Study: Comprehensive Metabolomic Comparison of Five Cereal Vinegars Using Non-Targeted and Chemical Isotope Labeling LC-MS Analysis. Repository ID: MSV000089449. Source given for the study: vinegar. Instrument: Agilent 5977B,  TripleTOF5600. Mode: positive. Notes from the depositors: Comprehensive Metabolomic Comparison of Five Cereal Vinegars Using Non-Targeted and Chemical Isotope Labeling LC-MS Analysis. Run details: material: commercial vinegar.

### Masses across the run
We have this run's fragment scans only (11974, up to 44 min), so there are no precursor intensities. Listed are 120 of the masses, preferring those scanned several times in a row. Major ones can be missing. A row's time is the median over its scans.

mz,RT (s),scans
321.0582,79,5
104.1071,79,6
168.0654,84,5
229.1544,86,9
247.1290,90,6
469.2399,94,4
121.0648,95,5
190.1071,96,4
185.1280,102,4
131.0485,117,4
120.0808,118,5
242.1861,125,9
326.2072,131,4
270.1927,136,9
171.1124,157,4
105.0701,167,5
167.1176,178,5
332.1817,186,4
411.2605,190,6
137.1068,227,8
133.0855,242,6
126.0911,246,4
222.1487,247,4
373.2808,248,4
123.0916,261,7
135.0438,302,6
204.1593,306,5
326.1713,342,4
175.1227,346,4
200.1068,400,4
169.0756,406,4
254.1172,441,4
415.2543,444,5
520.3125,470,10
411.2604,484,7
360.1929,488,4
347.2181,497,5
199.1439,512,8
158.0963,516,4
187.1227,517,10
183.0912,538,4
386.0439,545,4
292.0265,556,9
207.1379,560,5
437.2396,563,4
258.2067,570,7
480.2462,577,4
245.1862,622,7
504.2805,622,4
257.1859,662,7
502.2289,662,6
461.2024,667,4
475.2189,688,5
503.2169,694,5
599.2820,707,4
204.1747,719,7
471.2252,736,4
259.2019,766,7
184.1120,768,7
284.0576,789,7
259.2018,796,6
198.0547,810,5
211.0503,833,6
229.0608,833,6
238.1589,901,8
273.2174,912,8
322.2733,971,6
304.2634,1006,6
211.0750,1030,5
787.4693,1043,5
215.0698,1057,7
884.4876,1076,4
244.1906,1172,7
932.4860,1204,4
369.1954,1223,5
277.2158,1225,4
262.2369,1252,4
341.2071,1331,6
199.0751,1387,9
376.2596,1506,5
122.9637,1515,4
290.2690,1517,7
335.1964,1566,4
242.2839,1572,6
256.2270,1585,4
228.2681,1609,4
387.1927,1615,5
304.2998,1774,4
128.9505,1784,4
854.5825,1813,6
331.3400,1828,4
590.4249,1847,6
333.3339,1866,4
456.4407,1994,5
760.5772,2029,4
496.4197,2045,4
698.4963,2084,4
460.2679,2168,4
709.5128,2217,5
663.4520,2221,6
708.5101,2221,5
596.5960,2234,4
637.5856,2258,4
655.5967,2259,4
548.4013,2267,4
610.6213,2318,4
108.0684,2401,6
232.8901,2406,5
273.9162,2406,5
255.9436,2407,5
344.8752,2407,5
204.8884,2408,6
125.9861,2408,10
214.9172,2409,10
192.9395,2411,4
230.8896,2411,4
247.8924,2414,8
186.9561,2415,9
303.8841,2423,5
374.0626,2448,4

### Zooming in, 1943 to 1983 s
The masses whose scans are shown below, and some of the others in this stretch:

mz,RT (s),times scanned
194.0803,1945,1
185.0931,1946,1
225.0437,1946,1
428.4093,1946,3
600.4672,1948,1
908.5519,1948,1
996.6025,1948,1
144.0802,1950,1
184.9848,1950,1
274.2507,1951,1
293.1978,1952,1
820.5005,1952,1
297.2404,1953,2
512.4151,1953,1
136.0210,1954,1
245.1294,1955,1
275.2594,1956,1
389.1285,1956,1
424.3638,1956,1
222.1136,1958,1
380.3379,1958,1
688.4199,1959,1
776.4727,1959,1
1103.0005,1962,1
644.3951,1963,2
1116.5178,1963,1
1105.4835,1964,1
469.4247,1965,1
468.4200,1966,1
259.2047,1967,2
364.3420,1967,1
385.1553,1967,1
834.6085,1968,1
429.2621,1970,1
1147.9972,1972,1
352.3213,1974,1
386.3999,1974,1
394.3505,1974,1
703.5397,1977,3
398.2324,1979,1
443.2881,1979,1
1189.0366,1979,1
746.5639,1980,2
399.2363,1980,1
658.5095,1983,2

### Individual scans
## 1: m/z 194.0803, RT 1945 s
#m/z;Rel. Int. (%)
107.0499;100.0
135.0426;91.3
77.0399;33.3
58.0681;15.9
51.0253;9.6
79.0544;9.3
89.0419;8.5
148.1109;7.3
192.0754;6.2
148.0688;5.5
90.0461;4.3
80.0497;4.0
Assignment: Ion formula probably C10H12NO3+. The call may need more than this one scan.

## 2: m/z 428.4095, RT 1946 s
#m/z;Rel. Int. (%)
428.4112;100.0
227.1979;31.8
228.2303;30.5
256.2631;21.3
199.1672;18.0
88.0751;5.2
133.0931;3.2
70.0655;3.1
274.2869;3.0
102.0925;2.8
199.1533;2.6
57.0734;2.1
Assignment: Ion formula probably C26H54NO3+. This scan alone may not settle the call.

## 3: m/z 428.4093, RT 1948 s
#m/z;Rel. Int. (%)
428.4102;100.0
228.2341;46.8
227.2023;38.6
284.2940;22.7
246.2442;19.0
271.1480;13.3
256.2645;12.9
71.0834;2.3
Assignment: Ion formula probably C26H54NO3+.
Candidates for C26H53NO3 [M+H]+, with the chance of each:
- N-(2-hydroxydodecyl)-N-(2-hydroxyethyl)dodecanamide, CCCCCCCCCCCC(=O)N(CCO)CC(O)CCCCCCCCCC: 16%
- N,N-bis(2-hydroxyethyl)docosanamide, CCCCCCCCCCCCCCCCCCCCCC(=O)N(CCO)CCO: 6%
- other: 78%

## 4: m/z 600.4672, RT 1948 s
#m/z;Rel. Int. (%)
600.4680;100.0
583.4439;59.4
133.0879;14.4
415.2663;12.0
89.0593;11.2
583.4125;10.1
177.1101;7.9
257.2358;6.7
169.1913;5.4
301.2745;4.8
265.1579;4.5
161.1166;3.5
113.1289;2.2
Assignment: The ion is C30H66NO10+. Class: Organooxygen compounds.

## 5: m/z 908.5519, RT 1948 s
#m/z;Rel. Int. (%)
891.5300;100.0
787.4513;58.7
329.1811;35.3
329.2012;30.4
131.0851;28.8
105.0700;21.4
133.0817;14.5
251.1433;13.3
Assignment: Mass differences fit NH3 to 891.5300. By mass alone: 131.0851 C10H11+, 105.0700 C8H9+.

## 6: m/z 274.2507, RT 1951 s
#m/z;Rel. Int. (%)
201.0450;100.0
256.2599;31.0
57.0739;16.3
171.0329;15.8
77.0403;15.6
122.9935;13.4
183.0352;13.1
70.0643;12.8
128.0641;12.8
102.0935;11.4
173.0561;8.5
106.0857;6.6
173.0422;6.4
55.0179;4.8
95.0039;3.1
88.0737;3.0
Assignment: By mass alone: 70.0643 C4H8N+.

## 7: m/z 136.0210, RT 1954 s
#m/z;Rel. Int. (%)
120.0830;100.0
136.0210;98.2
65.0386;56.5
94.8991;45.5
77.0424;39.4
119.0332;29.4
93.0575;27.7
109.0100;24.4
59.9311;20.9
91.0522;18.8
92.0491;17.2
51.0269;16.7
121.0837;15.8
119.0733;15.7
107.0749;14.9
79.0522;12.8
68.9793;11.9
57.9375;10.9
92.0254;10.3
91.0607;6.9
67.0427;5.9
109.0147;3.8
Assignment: Mass differences fit HCN to 109.0100. Likely formula C7H5NS ([M+H]+, ion C7H6NS+). Much of the strong signal is not assigned to this ion.

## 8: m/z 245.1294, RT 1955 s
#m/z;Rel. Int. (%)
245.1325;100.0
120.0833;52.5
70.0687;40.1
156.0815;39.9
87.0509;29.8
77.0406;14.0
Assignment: Ion formula probably C14H17N2O2+.

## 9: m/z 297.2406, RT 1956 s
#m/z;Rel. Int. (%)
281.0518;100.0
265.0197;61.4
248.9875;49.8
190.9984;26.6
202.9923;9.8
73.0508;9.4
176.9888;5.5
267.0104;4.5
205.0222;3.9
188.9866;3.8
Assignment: Reads as siloxane background ion.

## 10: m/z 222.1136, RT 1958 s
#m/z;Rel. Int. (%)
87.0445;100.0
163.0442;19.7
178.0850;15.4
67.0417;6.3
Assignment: By mass alone: 87.0445 C4H7O2+. Tentative formulas, best first: C12H16NO3+, score 0.15.

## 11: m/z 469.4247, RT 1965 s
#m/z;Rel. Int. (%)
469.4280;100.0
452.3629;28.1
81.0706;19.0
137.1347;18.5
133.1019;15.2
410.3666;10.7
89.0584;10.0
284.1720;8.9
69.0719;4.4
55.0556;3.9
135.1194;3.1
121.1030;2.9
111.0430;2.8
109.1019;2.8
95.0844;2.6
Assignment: By mass alone: 133.1019 C10H13+, 109.1019 C8H13+, 81.0706 C6H9+.

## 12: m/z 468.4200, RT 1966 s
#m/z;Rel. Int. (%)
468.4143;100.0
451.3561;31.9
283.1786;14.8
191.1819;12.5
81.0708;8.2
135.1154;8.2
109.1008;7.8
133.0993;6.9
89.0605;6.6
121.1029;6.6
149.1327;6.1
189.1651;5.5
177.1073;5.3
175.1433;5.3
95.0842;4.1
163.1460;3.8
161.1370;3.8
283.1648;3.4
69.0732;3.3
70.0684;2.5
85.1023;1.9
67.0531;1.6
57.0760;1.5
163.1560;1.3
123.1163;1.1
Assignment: By mass alone: 149.1327 C11H17+, 109.1008 C8H13+, 89.0605 C4H9O2+, 85.1023 C6H13+, 81.0708 C6H9+. Commonly read as 89.0605 (polyethylene glycol unit), though other structures fit.

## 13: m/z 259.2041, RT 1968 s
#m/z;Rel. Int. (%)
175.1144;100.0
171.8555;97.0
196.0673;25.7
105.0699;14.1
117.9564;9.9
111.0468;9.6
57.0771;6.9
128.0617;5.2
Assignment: Ion formula probably C18H27O+. Much of the strong signal is not assigned to this ion.

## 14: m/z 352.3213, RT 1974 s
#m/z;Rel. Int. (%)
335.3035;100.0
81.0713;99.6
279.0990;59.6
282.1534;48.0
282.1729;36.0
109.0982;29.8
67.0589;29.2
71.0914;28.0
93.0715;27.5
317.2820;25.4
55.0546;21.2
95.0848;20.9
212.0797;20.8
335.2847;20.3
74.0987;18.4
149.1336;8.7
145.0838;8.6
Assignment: Ion formula probably C22H42NO2+.

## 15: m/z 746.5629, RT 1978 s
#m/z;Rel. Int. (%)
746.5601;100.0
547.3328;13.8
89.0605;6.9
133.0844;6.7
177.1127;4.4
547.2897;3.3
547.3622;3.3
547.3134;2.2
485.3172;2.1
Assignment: Likely formula C37H76O13 ([M+NH4]+, ion C37H80NO13+).
Candidates for C37H76O13 [M+NH4]+, with the chance of each:
- CCCCCCCCCCCCCOCCOCCOCCOCCOCCOCCOCCOCCOCCOCCOCCOCCO: 12%
- CCCCCCCCCCCC(C)OCCOCCOCCOCCOCCOCCOCCOCCOCCOCCOCCOCCO (in silico): 5%
- other: 83%

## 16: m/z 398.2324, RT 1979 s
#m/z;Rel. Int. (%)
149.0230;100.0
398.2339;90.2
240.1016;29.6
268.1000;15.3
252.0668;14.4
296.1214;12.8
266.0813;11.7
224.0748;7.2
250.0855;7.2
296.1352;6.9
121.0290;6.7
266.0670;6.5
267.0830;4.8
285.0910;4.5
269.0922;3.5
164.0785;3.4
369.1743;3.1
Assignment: [M+H]+ of C24H31NO4; probably Diethylamino hydroxybenzoyl hexyl benzoate, CCCCCCOC(=O)c1ccccc1C(=O)c1ccc(N(CC)CC)cc1O or a near isomer.
Candidates for C24H31NO4 [M+H]+, with the chance of each:
- Diethylamino hydroxybenzoyl hexyl benzoate, CCCCCCOC(=O)c1ccccc1C(=O)c1ccc(N(CC)CC)cc1O: 43%
- hexyl 2-[3-(diethylamino)-2-hydroxybenzoyl]benzoate, CCCCCCOC(=O)c1ccccc1C(=O)c1cccc(N(CC)CC)c1O: 3%
- other: 54%

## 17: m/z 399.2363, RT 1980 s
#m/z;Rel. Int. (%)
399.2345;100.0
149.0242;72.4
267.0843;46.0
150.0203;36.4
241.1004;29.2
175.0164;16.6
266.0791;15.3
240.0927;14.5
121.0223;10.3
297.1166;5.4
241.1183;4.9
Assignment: Ion formula probably C24H32NO4+. What was isolated is the M+1 isotope of that ion.

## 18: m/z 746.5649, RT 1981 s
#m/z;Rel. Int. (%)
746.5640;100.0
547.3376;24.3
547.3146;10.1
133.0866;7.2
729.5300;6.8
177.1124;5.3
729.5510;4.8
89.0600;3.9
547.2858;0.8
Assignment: By mass alone: 133.0866 C6H13O3+, 89.0600 C4H9O2+. Commonly read as 133.0866 (polyethylene glycol unit), 89.0600 (polyethylene glycol unit), though other structures fit.

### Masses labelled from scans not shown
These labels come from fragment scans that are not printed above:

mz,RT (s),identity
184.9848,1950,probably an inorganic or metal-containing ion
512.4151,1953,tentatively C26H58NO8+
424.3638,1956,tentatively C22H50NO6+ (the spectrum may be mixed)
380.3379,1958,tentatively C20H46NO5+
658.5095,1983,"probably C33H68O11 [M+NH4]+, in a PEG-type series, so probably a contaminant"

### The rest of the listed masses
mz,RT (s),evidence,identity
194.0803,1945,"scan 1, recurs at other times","tentatively C10H12NO3+ (perhaps background, or a peak's tail)"
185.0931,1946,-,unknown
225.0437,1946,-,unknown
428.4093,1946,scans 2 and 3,tentatively C26H54NO3+
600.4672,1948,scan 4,C30H66NO10+
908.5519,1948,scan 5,unknown
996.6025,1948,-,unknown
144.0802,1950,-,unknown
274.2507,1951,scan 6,unknown
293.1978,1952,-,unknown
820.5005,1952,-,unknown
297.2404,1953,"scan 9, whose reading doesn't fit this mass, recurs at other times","unknown (perhaps background, or a peak's tail)"
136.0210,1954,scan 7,probably C7H5NS [M+H]+ (the spectrum may be mixed)
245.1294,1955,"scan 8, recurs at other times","tentatively C14H17N2O2+ (perhaps background, or a peak's tail)"
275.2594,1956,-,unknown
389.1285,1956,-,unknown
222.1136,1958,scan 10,unknown
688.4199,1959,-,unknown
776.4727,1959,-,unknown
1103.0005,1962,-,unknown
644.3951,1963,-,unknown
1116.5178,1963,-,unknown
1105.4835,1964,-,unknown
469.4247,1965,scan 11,unknown
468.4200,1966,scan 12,unknown
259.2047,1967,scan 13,tentatively C18H27O+ (the spectrum may be mixed)
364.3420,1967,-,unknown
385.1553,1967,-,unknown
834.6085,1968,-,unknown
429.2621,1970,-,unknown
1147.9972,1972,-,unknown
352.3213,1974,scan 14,tentatively C22H42NO2+
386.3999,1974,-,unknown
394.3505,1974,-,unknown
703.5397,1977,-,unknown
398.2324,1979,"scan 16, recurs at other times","likely Diethylamino hydroxybenzoyl hexyl benzoate or an isomer, C24H31NO4 [M+H]+ (perhaps background, or a peak's tail)"
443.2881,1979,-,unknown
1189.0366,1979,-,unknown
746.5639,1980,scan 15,probably C37H76O13 [M+NH4]+
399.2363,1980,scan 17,perhaps an isotope peak of C24H32NO4+